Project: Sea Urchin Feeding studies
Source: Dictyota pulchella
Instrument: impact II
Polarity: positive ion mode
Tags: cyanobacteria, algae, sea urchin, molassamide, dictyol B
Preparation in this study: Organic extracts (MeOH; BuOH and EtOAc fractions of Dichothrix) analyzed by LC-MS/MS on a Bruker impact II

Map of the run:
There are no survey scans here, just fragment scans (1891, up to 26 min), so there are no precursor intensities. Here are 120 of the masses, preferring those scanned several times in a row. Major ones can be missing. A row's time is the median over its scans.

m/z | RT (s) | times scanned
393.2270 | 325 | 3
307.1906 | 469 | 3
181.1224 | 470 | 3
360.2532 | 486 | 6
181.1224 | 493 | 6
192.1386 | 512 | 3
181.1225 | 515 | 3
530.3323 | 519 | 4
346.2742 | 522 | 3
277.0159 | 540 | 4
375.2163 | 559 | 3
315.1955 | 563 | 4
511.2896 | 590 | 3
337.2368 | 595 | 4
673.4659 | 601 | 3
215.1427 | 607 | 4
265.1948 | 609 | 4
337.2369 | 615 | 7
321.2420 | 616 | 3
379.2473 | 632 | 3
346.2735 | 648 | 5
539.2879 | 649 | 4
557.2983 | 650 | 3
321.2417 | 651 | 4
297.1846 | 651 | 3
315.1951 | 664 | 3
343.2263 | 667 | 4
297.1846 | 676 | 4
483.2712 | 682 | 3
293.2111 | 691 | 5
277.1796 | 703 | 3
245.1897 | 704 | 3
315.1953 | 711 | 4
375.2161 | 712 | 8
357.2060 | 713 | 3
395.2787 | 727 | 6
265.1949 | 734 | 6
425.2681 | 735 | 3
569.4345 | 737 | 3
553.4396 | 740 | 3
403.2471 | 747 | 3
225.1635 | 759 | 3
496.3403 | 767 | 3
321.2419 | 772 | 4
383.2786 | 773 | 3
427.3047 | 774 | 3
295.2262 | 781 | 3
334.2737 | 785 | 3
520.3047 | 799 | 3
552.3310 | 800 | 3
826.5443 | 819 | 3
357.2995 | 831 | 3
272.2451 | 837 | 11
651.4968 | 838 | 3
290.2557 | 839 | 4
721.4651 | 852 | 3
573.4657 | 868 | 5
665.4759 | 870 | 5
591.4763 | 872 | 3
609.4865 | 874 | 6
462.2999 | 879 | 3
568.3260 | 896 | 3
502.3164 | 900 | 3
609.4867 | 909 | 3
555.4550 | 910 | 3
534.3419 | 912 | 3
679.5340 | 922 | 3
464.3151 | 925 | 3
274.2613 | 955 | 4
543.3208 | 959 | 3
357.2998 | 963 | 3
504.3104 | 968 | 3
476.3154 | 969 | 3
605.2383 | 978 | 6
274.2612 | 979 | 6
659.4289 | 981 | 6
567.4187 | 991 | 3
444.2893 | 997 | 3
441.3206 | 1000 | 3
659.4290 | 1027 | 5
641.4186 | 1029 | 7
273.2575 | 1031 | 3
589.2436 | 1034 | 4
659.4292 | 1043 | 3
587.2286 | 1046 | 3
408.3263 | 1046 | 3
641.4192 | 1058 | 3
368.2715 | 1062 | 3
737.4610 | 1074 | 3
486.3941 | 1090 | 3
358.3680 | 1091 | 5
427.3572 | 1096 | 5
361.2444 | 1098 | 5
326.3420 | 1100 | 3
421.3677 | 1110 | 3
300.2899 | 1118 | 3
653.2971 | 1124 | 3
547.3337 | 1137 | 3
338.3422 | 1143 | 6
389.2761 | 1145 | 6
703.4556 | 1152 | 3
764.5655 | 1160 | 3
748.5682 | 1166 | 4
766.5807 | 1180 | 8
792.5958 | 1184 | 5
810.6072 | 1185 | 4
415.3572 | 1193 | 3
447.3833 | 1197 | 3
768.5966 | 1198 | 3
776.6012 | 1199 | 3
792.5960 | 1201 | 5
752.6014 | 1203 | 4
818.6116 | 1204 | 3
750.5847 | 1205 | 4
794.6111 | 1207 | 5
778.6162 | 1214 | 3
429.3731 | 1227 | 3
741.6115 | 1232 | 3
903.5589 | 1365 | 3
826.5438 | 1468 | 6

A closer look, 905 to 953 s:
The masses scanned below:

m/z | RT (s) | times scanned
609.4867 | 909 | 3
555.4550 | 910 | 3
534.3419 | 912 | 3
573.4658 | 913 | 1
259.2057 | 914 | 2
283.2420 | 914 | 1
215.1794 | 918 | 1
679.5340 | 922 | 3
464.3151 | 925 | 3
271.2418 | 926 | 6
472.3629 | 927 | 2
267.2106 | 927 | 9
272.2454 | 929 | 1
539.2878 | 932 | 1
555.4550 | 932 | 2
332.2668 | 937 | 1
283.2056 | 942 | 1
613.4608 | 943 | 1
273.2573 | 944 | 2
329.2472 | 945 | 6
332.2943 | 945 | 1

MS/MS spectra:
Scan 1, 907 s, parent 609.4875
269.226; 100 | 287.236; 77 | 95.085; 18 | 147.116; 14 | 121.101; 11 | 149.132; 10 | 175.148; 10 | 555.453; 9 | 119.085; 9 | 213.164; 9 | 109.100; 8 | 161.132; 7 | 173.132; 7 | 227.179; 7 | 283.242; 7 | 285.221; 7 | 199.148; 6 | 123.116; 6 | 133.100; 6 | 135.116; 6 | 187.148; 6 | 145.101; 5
Composition C40H65O4+; not identified further.
Annotated peaks: 555.453: C40H59O+ | 287.236: C20H31O+ | 285.221: C20H29O+ | 283.242: C21H31+ | 269.226: C20H29+ | 227.179: C17H23+ | 213.164: C16H21+ | 199.148: C15H19+ | 187.148: C14H19+ | 175.148: C13H19+ | 161.132: C12H17+ | 149.132: C11H17+ | 123.116: C9H15+ | 119.085: C9H11+ | 109.100: C8H13+ | 95.085: C7H11+

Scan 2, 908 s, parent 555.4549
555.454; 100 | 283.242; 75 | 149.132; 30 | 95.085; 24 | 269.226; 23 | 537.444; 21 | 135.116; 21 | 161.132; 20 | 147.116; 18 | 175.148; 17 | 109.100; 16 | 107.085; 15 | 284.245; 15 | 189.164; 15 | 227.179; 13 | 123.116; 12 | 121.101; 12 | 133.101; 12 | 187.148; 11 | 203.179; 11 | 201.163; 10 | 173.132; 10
Tentative composition C40H59O+.
Annotated peaks: 555.454: C40H59O+ precursor | 537.444: C40H57+ | 283.242: C21H31+ | 269.226: C20H29+ | 227.179: C17H23+ | 203.179: C15H23+ | 201.163: C15H21+ | 189.164: C14H21+ | 187.148: C14H19+ | 175.148: C13H19+ | 161.132: C12H17+ | 149.132: C11H17+ | 123.116: C9H15+ | 109.100: C8H13+ | 107.085: C8H11+ | 95.085: C7H11+

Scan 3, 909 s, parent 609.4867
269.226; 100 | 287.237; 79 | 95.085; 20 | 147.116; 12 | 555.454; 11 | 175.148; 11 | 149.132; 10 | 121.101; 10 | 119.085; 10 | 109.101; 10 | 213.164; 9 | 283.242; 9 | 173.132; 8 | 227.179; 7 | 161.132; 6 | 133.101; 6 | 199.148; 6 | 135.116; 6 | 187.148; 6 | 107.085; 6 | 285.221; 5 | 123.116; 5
Composition C40H65O4+; not identified further.
Annotated peaks: 555.454: C40H59O+ | 287.237: C20H31O+ | 285.221: C20H29O+ | 283.242: C21H31+ | 269.226: C20H29+ | 227.179: C17H23+ | 213.164: C16H21+ | 199.148: C15H19+ | 187.148: C14H19+ | 175.148: C13H19+ | 161.132: C12H17+ | 149.132: C11H17+ | 123.116: C9H15+ | 119.085: C9H11+ | 109.101: C8H13+ | 107.085: C8H11+ | 95.085: C7H11+

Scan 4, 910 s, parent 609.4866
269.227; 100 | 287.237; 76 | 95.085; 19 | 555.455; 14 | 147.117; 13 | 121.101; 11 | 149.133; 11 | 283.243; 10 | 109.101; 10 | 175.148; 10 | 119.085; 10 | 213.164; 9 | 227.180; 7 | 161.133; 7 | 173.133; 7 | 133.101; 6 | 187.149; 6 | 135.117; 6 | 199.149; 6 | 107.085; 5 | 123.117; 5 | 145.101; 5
Composition C40H65O4+; not identified further.

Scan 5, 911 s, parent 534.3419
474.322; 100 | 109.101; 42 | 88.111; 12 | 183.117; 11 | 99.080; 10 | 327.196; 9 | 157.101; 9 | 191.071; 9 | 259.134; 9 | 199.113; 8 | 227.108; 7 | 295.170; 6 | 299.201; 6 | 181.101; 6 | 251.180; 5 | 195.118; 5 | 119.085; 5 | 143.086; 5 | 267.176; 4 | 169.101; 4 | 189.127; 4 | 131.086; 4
Composition C30H48NO7+; not identified further.
Annotated peaks: 474.322: C28H44NO5+ | 299.201: C20H27O2+ | 251.180: C19H23+ | 181.101: C14H13+ | 143.086: C11H11+ | 119.085: C9H11+ | 109.101: C8H13+ | 99.080: C6H11O+ | 88.111: C5H14N+

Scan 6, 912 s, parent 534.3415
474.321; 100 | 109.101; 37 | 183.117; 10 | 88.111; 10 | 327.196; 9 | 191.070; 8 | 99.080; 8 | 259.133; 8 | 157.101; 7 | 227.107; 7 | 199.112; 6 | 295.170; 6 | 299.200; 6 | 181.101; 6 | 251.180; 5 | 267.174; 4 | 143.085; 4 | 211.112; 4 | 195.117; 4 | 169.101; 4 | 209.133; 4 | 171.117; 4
Composition C30H48NO7+; not identified further.
Annotated peaks: 474.321: C28H44NO5+ | 327.196: C21H27O3+ | 299.200: C20H27O2+ | 267.174: C19H23O+ | 259.133: C16H19O3+ | 227.107: C15H15O2+ | 199.112: C14H15O+ | 191.070: C11H11O3+ | 181.101: C14H13+ | 143.085: C11H11+ | 109.101: C8H13+ | 99.080: C6H11O+ | 88.111: C5H14N+

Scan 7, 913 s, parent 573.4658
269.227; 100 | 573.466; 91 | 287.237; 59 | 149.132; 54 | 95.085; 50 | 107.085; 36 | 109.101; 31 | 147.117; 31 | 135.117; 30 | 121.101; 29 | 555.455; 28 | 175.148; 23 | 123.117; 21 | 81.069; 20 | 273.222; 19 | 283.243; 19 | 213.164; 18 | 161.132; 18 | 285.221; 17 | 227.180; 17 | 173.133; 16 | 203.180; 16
Tentative composition C40H61O2+. Class: Prenol lipids.
Annotated peaks: 573.466: C40H61O2+ precursor | 555.455: C40H59O+ | 287.237: C20H31O+ | 285.221: C20H29O+ | 273.222: C19H29O+ | 269.227: C20H29+ | 203.180: C15H23+ | 175.148: C13H19+ | 161.132: C12H17+ | 149.132: C11H17+ | 123.117: C9H15+ | 109.101: C8H13+ | 107.085: C8H11+ | 95.085: C7H11+ | 81.069: C6H9+

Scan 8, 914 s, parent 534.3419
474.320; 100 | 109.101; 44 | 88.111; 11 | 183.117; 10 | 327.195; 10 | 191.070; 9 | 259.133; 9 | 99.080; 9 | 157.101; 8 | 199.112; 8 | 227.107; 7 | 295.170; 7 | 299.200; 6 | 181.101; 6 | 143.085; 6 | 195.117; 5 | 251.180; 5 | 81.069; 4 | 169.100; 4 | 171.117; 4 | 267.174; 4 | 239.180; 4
Composition C30H48NO7+; not identified further.
Annotated peaks: 474.320: C28H44NO5+ | 327.195: C21H27O3+ | 299.200: C20H27O2+ | 259.133: C16H19O3+ | 199.112: C14H15O+ | 195.117: C15H15+ | 191.070: C11H11O3+ | 181.101: C14H13+ | 143.085: C11H11+ | 109.101: C8H13+ | 99.080: C6H11O+ | 88.111: C5H14N+ | 81.069: C6H9+

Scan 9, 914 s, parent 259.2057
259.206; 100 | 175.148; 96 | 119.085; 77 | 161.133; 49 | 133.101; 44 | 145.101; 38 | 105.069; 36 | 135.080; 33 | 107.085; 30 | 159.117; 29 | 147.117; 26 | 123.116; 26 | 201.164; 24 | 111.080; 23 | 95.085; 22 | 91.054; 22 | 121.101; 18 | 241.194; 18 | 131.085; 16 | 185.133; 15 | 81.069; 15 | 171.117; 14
Composition C18H27O+; not identified further. Class: Prenol lipids.
Annotated peaks: 259.206: C18H27O+ precursor | 241.194: C18H25+ | 201.164: C15H21+ | 175.148: C13H19+ | 161.133: C12H17+ | 135.080: C9H11O+ | 123.116: C9H15+ | 119.085: C9H11+ | 111.080: C7H11O+ | 107.085: C8H11+ | 105.069: C8H9+ | 95.085: C7H11+ | 91.054: C7H7+ | 81.069: C6H9+

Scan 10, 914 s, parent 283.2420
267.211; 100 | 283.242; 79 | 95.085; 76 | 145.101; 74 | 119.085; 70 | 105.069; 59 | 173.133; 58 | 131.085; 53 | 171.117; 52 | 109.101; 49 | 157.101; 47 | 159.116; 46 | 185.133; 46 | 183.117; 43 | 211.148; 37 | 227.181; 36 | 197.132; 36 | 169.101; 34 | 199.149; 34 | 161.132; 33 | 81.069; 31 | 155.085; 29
Tentative composition C21H31+.
Annotated peaks: 283.242: C21H31+ precursor | 267.211: C20H27+ | 161.132: C12H17+ | 155.085: C12H11+ | 119.085: C9H11+ | 109.101: C8H13+ | 105.069: C8H9+ | 95.085: C7H11+ | 81.069: C6H9+

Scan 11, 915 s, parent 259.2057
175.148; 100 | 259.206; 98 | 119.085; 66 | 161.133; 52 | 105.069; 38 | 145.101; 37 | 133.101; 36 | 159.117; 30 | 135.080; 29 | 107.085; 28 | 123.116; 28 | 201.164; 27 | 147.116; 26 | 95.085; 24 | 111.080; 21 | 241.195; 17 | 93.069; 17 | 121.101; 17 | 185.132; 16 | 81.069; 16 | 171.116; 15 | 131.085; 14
Composition C18H27O+; not identified further. Class: Prenol lipids.
Annotated peaks: 259.206: C18H27O+ precursor | 241.195: C18H25+ | 201.164: C15H21+ | 175.148: C13H19+ | 161.133: C12H17+ | 135.080: C9H11O+ | 123.116: C9H15+ | 119.085: C9H11+ | 111.080: C7H11O+ | 107.085: C8H11+ | 105.069: C8H9+ | 95.085: C7H11+ | 93.069: C7H9+ | 81.069: C6H9+

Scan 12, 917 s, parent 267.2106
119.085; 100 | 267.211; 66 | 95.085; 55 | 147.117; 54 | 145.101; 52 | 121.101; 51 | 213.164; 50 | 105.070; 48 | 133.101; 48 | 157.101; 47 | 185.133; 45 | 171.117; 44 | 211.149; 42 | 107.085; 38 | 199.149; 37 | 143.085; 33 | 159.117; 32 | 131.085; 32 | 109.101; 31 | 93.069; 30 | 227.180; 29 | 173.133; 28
Composition C20H27+; not identified further.
Annotated peaks: 267.211: C20H27+ precursor | 227.180: C17H23+ | 213.164: C16H21+ | 143.085: C11H11+ | 119.085: C9H11+ | 109.101: C8H13+ | 107.085: C8H11+ | 105.070: C8H9+ | 95.085: C7H11+ | 93.069: C7H9+

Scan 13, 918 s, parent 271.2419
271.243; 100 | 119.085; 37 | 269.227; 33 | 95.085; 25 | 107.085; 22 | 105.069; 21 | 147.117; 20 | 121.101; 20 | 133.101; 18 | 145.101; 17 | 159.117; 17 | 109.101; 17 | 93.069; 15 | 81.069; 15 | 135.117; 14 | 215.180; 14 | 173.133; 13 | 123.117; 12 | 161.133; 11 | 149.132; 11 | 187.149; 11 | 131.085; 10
Composition C20H31+; not identified further.
Annotated peaks: 271.243: C20H31+ precursor | 187.149: C14H19+ | 161.133: C12H17+ | 149.132: C11H17+ | 123.117: C9H15+ | 119.085: C9H11+ | 109.101: C8H13+ | 107.085: C8H11+ | 105.069: C8H9+ | 95.085: C7H11+ | 93.069: C7H9+ | 81.069: C6H9+

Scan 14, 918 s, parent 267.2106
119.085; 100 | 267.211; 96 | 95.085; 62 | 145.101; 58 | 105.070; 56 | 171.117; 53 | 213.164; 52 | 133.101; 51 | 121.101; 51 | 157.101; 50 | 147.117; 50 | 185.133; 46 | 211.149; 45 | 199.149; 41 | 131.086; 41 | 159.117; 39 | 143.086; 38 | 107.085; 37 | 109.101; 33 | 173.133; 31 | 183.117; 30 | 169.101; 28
Composition C20H27+; not identified further.
Annotated peaks: 267.211: C20H27+ precursor | 143.086: C11H11+ | 119.085: C9H11+ | 109.101: C8H13+ | 107.085: C8H11+ | 105.070: C8H9+ | 95.085: C7H11+

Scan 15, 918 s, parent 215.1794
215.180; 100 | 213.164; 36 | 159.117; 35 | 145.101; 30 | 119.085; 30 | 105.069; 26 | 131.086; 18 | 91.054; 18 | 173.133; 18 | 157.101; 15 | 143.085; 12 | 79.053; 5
Tentative composition C16H23+.
Annotated peaks: 215.180: C16H23+ precursor | 143.085: C11H11+ | 119.085: C9H11+ | 105.069: C8H9+ | 91.054: C7H7+ | 79.053: C6H7+

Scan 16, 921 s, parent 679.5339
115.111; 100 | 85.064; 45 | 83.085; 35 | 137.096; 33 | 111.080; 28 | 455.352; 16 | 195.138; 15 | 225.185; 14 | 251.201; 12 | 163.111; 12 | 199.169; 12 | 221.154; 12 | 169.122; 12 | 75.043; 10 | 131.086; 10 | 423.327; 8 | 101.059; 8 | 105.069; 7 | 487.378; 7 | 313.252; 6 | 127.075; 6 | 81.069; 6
Likely formula C37H74O10 ([M+H]+, ion C37H75O10+).
Ranked candidates for C37H74O10 [M+H]+: 44% 4,6,8,10,12,14,16,18,20,22-decamethoxyheptacos-1-ene, C=CCC(CC(CC(CC(CC(CC(CC(CC(CC(CC(CCCCC)OC)OC)OC)OC)OC)OC)OC)OC)OC)OC | 56% not listed
Annotated peaks: 313.252: C22H33O+ | 251.201: C16H27O2+ | 225.185: C14H25O2+ | 221.154: C14H21O2+ | 199.169: C12H23O2+ | 195.138: C12H19O2+ | 169.122: C10H17O2+ | 163.111: C11H15O+ | 137.096: C9H13O+ | 127.075: C7H11O2+ | 115.111: C7H15O+ | 111.080: C7H11O+ | 105.069: C8H9+ | 101.059: C5H9O2+ | 85.064: C5H9O+ | 83.085: C6H11+ | 81.069: C6H9+ | 75.043: C3H7O2+

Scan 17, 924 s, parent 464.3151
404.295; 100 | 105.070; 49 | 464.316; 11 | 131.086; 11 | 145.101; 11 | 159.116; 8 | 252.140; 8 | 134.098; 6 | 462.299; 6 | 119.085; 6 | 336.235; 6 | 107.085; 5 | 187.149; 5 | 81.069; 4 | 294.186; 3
Composition C30H42NO3+; not identified further.
Annotated peaks: 464.316: C30H42NO3+ precursor | 404.295: C28H38NO+ | 119.085: C9H11+ | 107.085: C8H11+ | 105.070: C8H9+ | 81.069: C6H9+

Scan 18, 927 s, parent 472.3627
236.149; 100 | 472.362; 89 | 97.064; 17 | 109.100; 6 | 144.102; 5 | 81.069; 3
LDGTS 16:1, C26H49NO6, [M+H]+; lyso-DGTS or lyso-DGTA betaine lipid by its class-specific fragments. Double-bond position and branching are not determined.
Annotated peaks: 472.362: C26H50NO6+ precursor | 236.149: C10H22NO5+ | 144.102: C7H14NO2+ | 109.100: C8H13+ | 97.064: C6H9O+

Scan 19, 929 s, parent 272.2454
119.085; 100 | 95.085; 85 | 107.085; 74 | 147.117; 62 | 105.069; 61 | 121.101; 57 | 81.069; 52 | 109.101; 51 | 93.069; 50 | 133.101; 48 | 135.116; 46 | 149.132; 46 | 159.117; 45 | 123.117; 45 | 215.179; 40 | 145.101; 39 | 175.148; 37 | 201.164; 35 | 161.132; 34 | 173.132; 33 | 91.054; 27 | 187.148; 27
No confident formula. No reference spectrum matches.

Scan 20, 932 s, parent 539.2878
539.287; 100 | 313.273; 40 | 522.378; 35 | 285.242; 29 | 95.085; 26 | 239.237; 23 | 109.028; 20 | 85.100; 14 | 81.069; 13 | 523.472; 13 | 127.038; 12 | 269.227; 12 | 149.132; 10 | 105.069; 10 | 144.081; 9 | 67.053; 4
Fragments with one fitting formula: 149.132 C11H17+, 127.038 C6H7O3+, 95.085 C7H11+, 85.100 C6H13+, 81.069 C6H9+. No confident formula. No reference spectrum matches.

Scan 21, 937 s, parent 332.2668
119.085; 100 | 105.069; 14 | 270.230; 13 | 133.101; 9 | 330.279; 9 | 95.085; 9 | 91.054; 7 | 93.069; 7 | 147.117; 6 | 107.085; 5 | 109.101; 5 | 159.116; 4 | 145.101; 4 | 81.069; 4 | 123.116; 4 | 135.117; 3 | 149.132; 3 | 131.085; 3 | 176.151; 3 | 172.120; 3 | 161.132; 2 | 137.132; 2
Fragments with one fitting formula: 119.085 C9H11+, 107.085 C8H11+, 105.069 C8H9+, 95.085 C7H11+, 93.069 C7H9+, 91.054 C7H7+. No confident formula. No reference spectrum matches.

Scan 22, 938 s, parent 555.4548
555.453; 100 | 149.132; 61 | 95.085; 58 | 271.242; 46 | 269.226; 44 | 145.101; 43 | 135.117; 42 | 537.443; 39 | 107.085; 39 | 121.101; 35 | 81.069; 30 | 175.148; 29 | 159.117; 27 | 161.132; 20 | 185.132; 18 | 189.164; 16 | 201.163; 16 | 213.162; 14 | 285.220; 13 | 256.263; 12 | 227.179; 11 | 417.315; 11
Tentative composition C40H59O+.
Annotated peaks: 555.453: C40H59O+ precursor | 537.443: C40H57+ | 417.315: C30H41O+ | 285.220: C20H29O+ | 271.242: C20H31+ | 269.226: C20H29+ | 227.179: C17H23+ | 213.162: C16H21+ | 201.163: C15H21+ | 189.164: C14H21+ | 175.148: C13H19+ | 161.132: C12H17+ | 149.132: C11H17+ | 107.085: C8H11+ | 95.085: C7H11+ | 81.069: C6H9+

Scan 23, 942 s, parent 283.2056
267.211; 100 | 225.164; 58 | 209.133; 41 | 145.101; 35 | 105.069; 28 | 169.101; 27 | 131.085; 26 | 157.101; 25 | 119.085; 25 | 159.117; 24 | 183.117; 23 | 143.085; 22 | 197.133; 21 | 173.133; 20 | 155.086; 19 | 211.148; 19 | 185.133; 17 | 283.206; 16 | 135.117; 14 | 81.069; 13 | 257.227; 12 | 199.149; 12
Composition C20H27O+; not identified further.
Annotated peaks: 283.206: C20H27O+ precursor | 225.164: C17H21+ | 209.133: C16H17+ | 155.086: C12H11+ | 143.085: C11H11+ | 119.085: C9H11+ | 105.069: C8H9+ | 81.069: C6H9+

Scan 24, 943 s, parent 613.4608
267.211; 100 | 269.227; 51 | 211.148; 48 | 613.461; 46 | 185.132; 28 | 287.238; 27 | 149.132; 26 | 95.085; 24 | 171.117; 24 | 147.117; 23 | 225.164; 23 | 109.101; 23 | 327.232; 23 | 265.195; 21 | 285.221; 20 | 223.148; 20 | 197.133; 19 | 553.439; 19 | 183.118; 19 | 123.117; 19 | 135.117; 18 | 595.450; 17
Tentative composition C42H61O3+. Class: Prenol lipids.
Annotated peaks: 613.461: C42H61O3+ precursor | 595.450: C42H59O2+ | 553.439: C40H57O+ | 327.232: C22H31O2+ | 285.221: C20H29O+ | 269.227: C20H29+ | 267.211: C20H27+ | 265.195: C20H25+ | 225.164: C17H21+ | 223.148: C17H19+ | 149.132: C11H17+ | 123.117: C9H15+ | 109.101: C8H13+ | 95.085: C7H11+

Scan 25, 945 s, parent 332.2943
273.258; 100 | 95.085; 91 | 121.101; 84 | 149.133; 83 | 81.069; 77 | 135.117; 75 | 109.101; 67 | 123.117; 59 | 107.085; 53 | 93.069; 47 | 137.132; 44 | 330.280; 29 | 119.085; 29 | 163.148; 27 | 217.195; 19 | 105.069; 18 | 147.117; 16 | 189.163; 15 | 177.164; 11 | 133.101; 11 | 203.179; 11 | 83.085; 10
Composition C22H38NO+; not identified further.
Annotated peaks: 217.195: C16H25+ | 203.179: C15H23+ | 189.163: C14H21+ | 177.164: C13H21+ | 163.148: C12H19+ | 149.133: C11H17+ | 137.132: C10H17+ | 123.117: C9H15+ | 119.085: C9H11+ | 109.101: C8H13+ | 107.085: C8H11+ | 105.069: C8H9+ | 95.085: C7H11+ | 93.069: C7H9+ | 83.085: C6H11+ | 81.069: C6H9+

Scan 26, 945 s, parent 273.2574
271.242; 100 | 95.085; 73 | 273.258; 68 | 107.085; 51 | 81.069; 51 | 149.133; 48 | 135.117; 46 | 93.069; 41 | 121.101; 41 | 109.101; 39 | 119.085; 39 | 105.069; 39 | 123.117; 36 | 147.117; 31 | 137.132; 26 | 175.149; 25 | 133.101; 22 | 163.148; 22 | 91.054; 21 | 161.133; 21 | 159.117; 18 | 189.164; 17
Composition C20H33+; not identified further.
Annotated peaks: 273.258: C20H33+ precursor | 175.149: C13H19+ | 163.148: C12H19+ | 161.133: C12H17+ | 149.133: C11H17+ | 137.132: C10H17+ | 123.117: C9H15+ | 119.085: C9H11+ | 109.101: C8H13+ | 107.085: C8H11+ | 105.069: C8H9+ | 95.085: C7H11+ | 93.069: C7H9+ | 91.054: C7H7+ | 81.069: C6H9+

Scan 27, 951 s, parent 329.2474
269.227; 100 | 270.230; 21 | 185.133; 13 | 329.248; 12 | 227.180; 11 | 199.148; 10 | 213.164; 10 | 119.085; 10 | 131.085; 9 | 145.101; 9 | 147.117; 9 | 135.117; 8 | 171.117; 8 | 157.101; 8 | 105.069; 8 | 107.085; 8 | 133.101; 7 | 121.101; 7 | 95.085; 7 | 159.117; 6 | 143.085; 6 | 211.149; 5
Composition C22H33O2+; not identified further.

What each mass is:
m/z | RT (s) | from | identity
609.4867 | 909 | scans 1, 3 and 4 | C40H65O4+
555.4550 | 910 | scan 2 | tentatively C40H59O+
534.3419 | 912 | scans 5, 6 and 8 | C30H48NO7+
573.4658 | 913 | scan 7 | tentatively C40H61O2+
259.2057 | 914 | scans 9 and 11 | C18H27O+
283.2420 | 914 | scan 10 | tentatively C21H31+
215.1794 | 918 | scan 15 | tentatively C16H23+
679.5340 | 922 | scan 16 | probably C37H74O10 [M+H]+
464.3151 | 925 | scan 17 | C30H42NO3+
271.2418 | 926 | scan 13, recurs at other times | C20H31+ (perhaps background, or a peak's tail)
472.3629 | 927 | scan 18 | LDGTS 16:1, C26H49NO6 [M+H]+
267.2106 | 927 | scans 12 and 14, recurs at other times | C20H27+ (perhaps background, or a peak's tail)
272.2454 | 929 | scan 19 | no label
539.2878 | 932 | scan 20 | no label
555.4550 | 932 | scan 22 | tentatively C40H59O+
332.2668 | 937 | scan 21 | no label
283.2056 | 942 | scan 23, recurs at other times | C20H27O+ (perhaps background, or a peak's tail)
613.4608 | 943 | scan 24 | tentatively C42H61O3+
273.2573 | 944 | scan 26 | C20H33+
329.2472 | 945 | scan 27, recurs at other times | probably C22H33O2+ (perhaps background, or a peak's tail)
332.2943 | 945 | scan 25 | C22H38NO+